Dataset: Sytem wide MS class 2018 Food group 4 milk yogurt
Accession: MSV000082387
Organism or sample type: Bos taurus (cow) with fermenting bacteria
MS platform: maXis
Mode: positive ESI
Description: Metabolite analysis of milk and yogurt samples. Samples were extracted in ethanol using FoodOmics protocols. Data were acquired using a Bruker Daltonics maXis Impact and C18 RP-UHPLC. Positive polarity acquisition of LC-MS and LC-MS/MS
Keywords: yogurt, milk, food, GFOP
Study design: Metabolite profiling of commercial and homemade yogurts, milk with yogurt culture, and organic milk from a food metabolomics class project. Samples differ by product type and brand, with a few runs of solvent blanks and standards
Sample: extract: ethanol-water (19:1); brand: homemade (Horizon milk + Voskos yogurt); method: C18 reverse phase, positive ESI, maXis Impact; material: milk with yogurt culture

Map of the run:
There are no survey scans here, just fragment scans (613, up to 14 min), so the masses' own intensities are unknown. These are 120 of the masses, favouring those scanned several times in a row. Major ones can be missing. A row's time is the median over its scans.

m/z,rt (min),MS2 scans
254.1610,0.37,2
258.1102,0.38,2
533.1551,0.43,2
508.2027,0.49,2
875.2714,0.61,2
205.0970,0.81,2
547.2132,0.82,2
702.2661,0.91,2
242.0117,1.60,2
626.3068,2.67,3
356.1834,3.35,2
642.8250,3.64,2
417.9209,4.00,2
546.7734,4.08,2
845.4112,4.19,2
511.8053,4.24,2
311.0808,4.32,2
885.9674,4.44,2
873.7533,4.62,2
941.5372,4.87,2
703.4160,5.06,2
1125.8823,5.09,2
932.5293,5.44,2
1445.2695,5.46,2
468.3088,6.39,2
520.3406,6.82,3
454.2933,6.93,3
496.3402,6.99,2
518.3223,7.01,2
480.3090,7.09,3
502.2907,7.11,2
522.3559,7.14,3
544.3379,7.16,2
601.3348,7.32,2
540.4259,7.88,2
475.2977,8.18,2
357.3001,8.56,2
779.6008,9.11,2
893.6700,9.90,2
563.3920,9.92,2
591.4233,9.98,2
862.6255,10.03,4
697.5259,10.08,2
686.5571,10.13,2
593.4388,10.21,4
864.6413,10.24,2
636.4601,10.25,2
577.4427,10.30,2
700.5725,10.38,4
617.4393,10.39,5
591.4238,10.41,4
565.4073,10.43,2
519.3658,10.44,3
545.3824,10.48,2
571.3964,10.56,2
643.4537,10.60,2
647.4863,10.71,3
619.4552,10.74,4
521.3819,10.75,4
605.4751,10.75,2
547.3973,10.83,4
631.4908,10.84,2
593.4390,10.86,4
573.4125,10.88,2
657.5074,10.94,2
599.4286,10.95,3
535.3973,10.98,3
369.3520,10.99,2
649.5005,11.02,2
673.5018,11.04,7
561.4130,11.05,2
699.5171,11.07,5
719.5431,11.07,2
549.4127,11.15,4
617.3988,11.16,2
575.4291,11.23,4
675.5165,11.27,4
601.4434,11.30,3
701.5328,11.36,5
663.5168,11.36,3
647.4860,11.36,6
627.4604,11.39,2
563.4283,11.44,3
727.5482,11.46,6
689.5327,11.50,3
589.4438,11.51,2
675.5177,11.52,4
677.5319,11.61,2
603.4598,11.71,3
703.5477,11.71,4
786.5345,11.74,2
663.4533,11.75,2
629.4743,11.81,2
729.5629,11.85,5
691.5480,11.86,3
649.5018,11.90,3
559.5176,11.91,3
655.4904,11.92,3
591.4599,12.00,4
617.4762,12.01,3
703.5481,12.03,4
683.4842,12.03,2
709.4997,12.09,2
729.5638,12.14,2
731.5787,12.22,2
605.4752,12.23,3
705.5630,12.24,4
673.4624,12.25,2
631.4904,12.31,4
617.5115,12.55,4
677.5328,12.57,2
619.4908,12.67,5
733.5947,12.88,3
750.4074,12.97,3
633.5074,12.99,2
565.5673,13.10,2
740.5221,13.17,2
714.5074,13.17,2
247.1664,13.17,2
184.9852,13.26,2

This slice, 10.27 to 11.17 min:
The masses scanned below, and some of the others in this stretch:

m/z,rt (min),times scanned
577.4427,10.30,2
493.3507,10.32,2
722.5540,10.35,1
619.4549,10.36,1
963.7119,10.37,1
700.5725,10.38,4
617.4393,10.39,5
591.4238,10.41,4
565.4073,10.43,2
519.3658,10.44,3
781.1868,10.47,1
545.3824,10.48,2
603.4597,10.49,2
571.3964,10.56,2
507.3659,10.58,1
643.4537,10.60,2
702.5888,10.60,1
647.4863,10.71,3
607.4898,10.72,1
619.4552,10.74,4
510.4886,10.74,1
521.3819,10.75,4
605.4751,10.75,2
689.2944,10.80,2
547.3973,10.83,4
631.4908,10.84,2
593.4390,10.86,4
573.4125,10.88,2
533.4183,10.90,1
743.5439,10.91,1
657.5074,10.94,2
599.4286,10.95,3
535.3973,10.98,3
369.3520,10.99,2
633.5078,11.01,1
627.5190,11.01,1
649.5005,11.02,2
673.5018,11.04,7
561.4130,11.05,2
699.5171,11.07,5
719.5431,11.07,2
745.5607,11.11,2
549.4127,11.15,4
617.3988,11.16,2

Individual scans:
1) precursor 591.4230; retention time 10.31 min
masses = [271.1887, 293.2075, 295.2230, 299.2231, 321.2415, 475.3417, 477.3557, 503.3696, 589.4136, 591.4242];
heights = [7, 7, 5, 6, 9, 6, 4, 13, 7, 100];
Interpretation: C33H60NaO7+; most likely C33H60O7 as [M+Na]+. No structure assigned. (p = 0.72).
Peak formulas, by exact mass:
m/z 271.1887 C13H28NaO4+
m/z 299.2231 C17H31O4+
m/z 475.3417 C27H48NaO5+
m/z 477.3557 C27H50NaO5+
m/z 503.3696 C29H52NaO5+ (C4H8O2 lost)
m/z 591.4242 C33H60NaO7+ (precursor)

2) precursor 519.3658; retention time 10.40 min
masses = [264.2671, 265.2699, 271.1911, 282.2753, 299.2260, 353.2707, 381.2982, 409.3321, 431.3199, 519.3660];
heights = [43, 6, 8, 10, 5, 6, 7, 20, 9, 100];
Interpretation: No formula scored well. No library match.

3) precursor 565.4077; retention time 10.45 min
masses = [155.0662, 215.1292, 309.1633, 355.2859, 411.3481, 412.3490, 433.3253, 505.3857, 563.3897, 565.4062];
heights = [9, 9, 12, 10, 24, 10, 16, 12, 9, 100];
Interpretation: Mass differences fit C2H4O2 to 505.3857. No formula scored well. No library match.

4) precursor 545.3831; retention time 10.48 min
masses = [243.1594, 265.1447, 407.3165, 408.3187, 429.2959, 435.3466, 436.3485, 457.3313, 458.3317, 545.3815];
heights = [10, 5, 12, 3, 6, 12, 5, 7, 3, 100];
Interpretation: Ion formula probably C31H54NaO6+.
Peak formulas, by exact mass:
m/z 243.1594 C13H23O4+
m/z 265.1447 C15H21O4+
m/z 407.3165 C25H43O4+
m/z 457.3313 C29H45O4+
m/z 545.3815 C31H54NaO6+ (precursor)

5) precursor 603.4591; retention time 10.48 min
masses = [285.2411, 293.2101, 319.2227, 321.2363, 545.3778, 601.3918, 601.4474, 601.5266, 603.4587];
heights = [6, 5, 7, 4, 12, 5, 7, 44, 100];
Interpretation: The ion is C35H64NaO6+. A better scan would help confirm this.

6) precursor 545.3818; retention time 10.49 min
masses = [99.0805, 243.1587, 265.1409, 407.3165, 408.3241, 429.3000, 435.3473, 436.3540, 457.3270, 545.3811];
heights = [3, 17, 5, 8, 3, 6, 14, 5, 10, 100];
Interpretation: Ion formula probably C31H54NaO6+.
Peak formulas, by exact mass:
m/z 99.0805 C6H11O+
m/z 243.1587 C13H23O4+
m/z 265.1409 C13H22NaO4+
m/z 407.3165 C25H43O4+
m/z 408.3241 C25H44O4+•
m/z 435.3473 C27H47O4+
m/z 545.3811 C31H54NaO6+ (precursor)

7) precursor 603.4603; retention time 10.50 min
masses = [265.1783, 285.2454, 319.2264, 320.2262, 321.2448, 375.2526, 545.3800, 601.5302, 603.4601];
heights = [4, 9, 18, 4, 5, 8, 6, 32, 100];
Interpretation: The ion is C35H64NaO6+.

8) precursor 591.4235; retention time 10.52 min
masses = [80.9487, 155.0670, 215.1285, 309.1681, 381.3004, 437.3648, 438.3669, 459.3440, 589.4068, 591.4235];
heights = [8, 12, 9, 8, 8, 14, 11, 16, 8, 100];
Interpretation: No formula scored well. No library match.

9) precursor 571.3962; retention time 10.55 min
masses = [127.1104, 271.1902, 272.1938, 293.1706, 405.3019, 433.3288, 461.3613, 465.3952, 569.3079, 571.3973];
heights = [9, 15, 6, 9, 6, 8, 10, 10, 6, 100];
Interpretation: Ion formula probably C33H56NaO6+.
Peak formulas, by exact mass:
m/z 271.1902 C15H27O4+
m/z 405.3019 C25H41O4+
m/z 433.3288 C25H46NaO4+
m/z 465.3952 C29H53O4+
m/z 571.3973 C33H56NaO6+ (precursor)

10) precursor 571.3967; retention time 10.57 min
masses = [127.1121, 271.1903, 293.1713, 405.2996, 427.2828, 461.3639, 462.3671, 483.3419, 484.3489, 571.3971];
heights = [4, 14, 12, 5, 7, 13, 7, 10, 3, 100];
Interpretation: Ion formula probably C33H56NaO6+.
Peak formulas, by exact mass:
m/z 127.1121 C8H15O+
m/z 271.1903 C15H27O4+
m/z 427.2828 C25H40NaO4+
m/z 461.3639 C29H49O4+
m/z 571.3971 C33H56NaO6+ (precursor)

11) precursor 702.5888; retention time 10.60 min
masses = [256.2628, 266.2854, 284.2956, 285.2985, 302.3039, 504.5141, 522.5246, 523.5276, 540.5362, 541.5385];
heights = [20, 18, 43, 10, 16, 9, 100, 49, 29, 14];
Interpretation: Tentatively the lipid HexCer 34:0;O2 (C40H79NO8, [M+H]+). (p = 0.64).
Peak formulas, by exact mass:
m/z 256.2628 C16H34NO+
m/z 266.2854 C18H36N+
m/z 284.2956 C18H38NO+
m/z 504.5141 C34H66NO+
m/z 522.5246 C34H68NO2+
m/z 540.5362 C34H70NO3+

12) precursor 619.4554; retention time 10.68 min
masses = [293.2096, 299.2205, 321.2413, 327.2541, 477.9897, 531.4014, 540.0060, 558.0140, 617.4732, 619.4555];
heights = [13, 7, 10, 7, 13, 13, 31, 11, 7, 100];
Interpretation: Ion formula probably C35H64NaO7+.

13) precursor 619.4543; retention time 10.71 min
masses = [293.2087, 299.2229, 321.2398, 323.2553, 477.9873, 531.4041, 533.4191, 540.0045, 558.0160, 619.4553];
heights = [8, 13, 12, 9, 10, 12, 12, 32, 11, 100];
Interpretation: C35H64NaO7+; most likely C35H64O7 as [M+Na]+. No structure assigned.

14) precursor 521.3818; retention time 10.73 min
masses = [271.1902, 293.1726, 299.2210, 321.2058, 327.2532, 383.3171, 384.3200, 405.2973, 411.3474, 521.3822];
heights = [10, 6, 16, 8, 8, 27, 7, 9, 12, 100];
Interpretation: Ion formula probably C29H54NaO6+.
Peak formulas, by exact mass:
m/z 271.1902 C15H27O4+
m/z 293.1726 C15H26NaO4+
m/z 299.2210 C17H31O4+
m/z 327.2532 C19H35O4+
m/z 383.3171 C23H43O4+
m/z 405.2973 C23H42NaO4+
m/z 411.3474 C25H47O4+
m/z 521.3822 C29H54NaO6+ (precursor)

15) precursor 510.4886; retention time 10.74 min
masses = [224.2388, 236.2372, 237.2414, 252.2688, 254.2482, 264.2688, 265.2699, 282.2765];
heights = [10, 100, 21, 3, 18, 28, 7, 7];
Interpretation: Tentatively the lipid Cer 32:1;O2 (C32H63NO3, [M+H]+). (p = 0.61).
Peak formulas, by exact mass:
m/z 236.2372 C16H30N+
m/z 254.2482 C16H32NO+
m/z 264.2688 C18H34N+

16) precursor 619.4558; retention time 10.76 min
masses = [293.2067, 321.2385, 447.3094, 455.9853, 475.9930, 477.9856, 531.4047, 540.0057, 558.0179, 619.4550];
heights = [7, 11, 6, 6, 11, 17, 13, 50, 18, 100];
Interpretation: Ion formula probably C35H64NaO7+.

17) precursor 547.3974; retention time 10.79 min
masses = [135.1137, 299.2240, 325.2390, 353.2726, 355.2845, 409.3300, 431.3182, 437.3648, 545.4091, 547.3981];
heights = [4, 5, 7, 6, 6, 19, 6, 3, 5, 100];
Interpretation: Ion formula probably C31H56NaO6+.
Peak formulas, by exact mass:
m/z 325.2390 C19H33O4+
m/z 355.2845 C21H39O4+
m/z 409.3300 C23H46NaO4+
m/z 437.3648 C27H49O4+
m/z 547.3981 C31H56NaO6+ (precursor)

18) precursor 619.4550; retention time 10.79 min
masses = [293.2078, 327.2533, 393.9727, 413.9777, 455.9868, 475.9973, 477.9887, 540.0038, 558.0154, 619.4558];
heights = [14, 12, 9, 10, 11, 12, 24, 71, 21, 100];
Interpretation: Ion formula probably C35H64NaO7+. Much of the strong signal is not assigned to this ion.

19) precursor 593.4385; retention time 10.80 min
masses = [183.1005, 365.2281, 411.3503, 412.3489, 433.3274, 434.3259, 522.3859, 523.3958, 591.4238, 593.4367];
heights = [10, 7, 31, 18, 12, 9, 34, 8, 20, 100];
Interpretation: Ion formula probably C33H62NaO7+. A better scan would help confirm this.

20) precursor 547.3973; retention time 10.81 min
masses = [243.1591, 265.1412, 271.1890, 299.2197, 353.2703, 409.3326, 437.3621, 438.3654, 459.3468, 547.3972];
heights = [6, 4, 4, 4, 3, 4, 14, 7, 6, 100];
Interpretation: Ion formula probably C31H56NaO6+.
Peak formulas, by exact mass:
m/z 243.1591 C13H23O4+
m/z 265.1412 C13H22NaO4+
m/z 271.1890 C13H28NaO4+
m/z 299.2197 C15H32NaO4+
m/z 353.2703 C21H37O4+
m/z 409.3326 C25H45O4+
m/z 547.3972 C31H56NaO6+ (precursor)

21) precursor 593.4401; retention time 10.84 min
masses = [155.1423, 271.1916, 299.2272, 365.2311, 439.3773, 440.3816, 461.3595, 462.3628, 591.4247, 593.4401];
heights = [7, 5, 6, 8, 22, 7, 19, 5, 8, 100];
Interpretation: Ion formula probably C33H62NaO7+.
Peak formulas, by exact mass:
m/z 155.1423 C10H19O+
m/z 271.1916 C15H27O4+
m/z 365.2311 C19H34NaO5+
m/z 461.3595 C27H50NaO4+
m/z 593.4401 C33H62NaO7+ (precursor)

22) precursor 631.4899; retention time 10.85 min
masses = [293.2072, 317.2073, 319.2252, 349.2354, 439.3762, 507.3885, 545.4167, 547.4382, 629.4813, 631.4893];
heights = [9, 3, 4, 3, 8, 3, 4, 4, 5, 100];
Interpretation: The ion is C37H68NaO6+. (p = 0.94). Class: Glycerolipids. A better scan would help confirm this.
Peak formulas, by exact mass:
m/z 319.2252 C18H32NaO3+
m/z 349.2354 C19H34NaO4+
m/z 439.3762 C25H52NaO4+
m/z 545.4167 C32H58NaO5+ (C5H10O lost)
m/z 547.4382 C34H59O5+
m/z 631.4893 C37H68NaO6+ (precursor)

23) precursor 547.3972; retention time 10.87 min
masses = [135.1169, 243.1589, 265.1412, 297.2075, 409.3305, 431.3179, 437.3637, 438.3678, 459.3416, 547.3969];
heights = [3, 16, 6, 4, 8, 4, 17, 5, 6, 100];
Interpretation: Ion formula probably C31H56NaO6+.
Peak formulas, by exact mass:
m/z 135.1169 C10H15+
m/z 243.1589 C13H23O4+
m/z 265.1412 C13H22NaO4+
m/z 297.2075 C17H29O4+
m/z 437.3637 C27H49O4+
m/z 547.3969 C31H56NaO6+ (precursor)

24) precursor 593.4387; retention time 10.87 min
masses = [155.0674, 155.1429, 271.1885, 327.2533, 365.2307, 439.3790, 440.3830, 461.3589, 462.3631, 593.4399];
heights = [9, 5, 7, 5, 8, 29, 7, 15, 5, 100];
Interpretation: Ion formula probably C33H62NaO7+.
Peak formulas, by exact mass:
m/z 155.0674 C6H12NaO3+
m/z 155.1429 C10H19O+
m/z 271.1885 C13H28NaO4+
m/z 327.2533 C19H35O4+
m/z 365.2307 C19H34NaO5+
m/z 439.3790 C27H51O4+
m/z 461.3589 C27H50NaO4+
m/z 593.4399 C33H62NaO7+ (precursor)

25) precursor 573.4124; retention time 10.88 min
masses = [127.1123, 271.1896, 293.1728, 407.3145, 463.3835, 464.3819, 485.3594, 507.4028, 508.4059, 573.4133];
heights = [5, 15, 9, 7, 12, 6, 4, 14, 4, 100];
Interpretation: Ion formula probably C33H58NaO6+.
Peak formulas, by exact mass:
m/z 127.1123 C8H15O+
m/z 271.1896 C15H27O4+
m/z 293.1728 C15H26NaO4+
m/z 485.3594 C29H50NaO4+ (C4H8O2 lost)
m/z 507.4028 C29H56NaO5+ (C4H2O lost)
m/z 573.4133 C33H58NaO6+ (precursor)

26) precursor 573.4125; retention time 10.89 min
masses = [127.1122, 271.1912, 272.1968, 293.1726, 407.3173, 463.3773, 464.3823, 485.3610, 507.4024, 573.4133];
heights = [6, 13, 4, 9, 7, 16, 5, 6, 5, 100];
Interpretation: Ion formula probably C33H58NaO6+.
Peak formulas, by exact mass:
m/z 127.1122 C8H15O+
m/z 271.1912 C15H27O4+
m/z 293.1726 C15H26NaO4+
m/z 407.3173 C25H43O4+
m/z 485.3610 C29H50NaO4+ (C4H8O2 lost)
m/z 507.4024 C29H56NaO5+ (C4H2O lost)
m/z 573.4133 C33H58NaO6+ (precursor)

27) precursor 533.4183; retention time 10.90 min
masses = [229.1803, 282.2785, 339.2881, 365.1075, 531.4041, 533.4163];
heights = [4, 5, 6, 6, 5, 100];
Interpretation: Ion formula probably C31H58NaO5+.

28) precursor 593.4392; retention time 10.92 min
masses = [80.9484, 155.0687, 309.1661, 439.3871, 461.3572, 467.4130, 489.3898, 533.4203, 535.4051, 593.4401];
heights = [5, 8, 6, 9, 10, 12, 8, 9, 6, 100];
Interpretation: Ion formula probably C33H62NaO7+. A better scan would help confirm this.

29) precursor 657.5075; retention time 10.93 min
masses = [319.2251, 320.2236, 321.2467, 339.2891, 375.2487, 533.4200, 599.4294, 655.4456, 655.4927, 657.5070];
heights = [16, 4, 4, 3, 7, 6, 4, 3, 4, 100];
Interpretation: Ion formula probably C39H70NaO6+. (p = 0.88).
Peak formulas, by exact mass:
m/z 319.2251 C18H32NaO3+
m/z 339.2891 C21H39O3+
m/z 599.4294 C35H60NaO6+ (C4H10 lost)
m/z 657.5070 C39H70NaO6+ (precursor)

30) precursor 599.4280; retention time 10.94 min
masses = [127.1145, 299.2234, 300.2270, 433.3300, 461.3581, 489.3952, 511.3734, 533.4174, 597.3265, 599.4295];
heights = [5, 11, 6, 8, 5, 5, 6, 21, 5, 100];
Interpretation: The ion is C35H60NaO6+. A better scan would help confirm this.

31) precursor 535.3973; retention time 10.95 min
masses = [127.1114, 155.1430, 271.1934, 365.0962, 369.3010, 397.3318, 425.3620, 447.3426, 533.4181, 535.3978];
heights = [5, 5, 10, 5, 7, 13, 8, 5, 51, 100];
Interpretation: The ion is C30H56NaO6+. A better scan would help confirm this.

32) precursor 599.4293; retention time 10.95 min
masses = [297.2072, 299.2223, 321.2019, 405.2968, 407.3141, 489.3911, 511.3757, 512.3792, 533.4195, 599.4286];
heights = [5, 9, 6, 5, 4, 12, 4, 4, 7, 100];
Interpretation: Ion formula probably C35H60NaO6+.
Peak formulas, by exact mass:
m/z 297.2072 C17H29O4+
m/z 299.2223 C17H31O4+
m/z 405.2968 C23H42NaO4+
m/z 407.3141 C23H44NaO4+
m/z 489.3911 C29H54NaO4+
m/z 511.3757 C31H52NaO4+ (C4H8O2 lost)
m/z 599.4286 C35H60NaO6+ (precursor)

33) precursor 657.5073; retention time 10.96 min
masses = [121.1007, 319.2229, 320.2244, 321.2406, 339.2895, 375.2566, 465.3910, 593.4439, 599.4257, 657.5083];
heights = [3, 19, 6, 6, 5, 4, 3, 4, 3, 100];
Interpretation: Ion formula probably C39H70NaO6+. A better scan would help confirm this.

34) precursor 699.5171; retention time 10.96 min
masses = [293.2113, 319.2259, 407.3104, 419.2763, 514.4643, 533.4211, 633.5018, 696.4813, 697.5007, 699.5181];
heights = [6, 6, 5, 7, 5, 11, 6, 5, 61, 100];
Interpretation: Tentative formulas, best first: C38H71N2O9+ 0.16. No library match.

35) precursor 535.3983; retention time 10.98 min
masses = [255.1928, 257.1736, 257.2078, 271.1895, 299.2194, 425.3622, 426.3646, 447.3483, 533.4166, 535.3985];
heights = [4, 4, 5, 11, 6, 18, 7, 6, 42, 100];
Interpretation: The ion is C30H56NaO6+. A better scan would help confirm this.

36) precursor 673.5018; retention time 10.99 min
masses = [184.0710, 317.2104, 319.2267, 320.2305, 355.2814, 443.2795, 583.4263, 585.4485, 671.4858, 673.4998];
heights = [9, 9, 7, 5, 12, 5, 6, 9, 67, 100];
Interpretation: Ion formula probably C39H70NaO7+. A better scan would help confirm this.

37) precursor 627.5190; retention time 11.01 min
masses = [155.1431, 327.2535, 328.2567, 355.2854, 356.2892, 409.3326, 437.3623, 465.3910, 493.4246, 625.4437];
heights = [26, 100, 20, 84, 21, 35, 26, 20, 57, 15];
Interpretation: Low-mass fragments fit 155.1431 C10H19O+. No formula scored well. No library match.

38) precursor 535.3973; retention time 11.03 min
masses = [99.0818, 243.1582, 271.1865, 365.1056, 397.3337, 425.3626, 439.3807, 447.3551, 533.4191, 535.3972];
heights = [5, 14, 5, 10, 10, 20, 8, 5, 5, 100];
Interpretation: Ion formula probably C30H56NaO6+.

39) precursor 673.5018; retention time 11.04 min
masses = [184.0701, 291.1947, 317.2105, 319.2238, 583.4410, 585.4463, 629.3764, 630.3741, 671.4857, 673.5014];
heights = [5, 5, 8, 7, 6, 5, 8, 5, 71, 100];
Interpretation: Ion formula probably C39H70NaO7+. A better scan would help confirm this.

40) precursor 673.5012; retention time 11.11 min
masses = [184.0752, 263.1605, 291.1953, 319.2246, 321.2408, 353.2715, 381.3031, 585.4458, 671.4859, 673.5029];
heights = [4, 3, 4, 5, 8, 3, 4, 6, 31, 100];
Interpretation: Ion formula probably C39H70NaO7+. A better scan would help confirm this.

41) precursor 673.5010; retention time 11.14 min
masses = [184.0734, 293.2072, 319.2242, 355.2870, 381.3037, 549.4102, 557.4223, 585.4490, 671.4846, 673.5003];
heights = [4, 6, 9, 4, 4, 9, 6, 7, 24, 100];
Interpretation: Ion formula probably C39H70NaO7+. A better scan would help confirm this.

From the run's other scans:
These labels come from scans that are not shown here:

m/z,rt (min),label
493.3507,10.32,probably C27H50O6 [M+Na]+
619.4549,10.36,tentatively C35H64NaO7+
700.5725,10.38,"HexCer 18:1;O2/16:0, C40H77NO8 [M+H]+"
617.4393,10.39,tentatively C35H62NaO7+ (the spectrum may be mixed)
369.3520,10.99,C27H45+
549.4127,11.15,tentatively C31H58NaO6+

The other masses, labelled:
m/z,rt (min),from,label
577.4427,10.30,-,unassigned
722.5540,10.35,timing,probably [M+Na]+ of the molecule that gives 700.5725 (HexCer 18:1;O2/16:0)
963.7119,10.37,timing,probably [2M+Na]+ of the molecule that gives 493.3507 (C27H50O6)
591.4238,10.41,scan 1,probably C33H60O7 [M+Na]+
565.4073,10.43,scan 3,unassigned
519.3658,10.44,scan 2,unassigned
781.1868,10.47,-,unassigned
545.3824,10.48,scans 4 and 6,tentatively C31H54NaO6+
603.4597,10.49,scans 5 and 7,probably C35H64NaO6+
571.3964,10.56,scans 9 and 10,tentatively C33H56NaO6+
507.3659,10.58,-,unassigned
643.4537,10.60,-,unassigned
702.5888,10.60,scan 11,"tentatively HexCer 34:0;O2, C40H79NO8 [M+H]+"
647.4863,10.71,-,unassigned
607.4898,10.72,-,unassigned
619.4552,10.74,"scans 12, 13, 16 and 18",probably C35H64O7 [M+Na]+
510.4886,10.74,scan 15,"tentatively Cer 32:1;O2, C32H63NO3 [M+H]+"
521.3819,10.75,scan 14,tentatively C29H54NaO6+
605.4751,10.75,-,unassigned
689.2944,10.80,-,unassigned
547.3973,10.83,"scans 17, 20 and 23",tentatively C31H56NaO6+
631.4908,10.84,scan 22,probably C37H68NaO6+
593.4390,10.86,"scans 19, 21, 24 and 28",tentatively C33H62NaO7+
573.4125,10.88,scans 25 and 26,tentatively C33H58NaO6+
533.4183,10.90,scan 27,tentatively C31H58NaO5+
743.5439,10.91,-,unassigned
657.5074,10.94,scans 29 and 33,tentatively C39H70NaO6+
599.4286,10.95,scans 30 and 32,probably C35H60NaO6+
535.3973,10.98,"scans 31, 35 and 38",probably C30H56NaO6+
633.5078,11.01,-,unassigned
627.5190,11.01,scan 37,unassigned
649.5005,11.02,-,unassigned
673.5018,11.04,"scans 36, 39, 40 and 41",tentatively C39H70NaO7+
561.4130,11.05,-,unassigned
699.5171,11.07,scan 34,unassigned
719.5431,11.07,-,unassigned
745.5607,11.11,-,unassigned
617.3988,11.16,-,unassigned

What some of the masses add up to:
- At 10.32 min, 2 masses probably come from one molecule, C27H50O6: 493.3507 [M+Na]+ and 963.7119 [2M+Na]+.
- At 10.38 min, 2 masses probably come from one molecule, HexCer 18:1;O2/16:0 (C40H77NO8): 700.5725 [M+H]+ and 722.5540 [M+Na]+.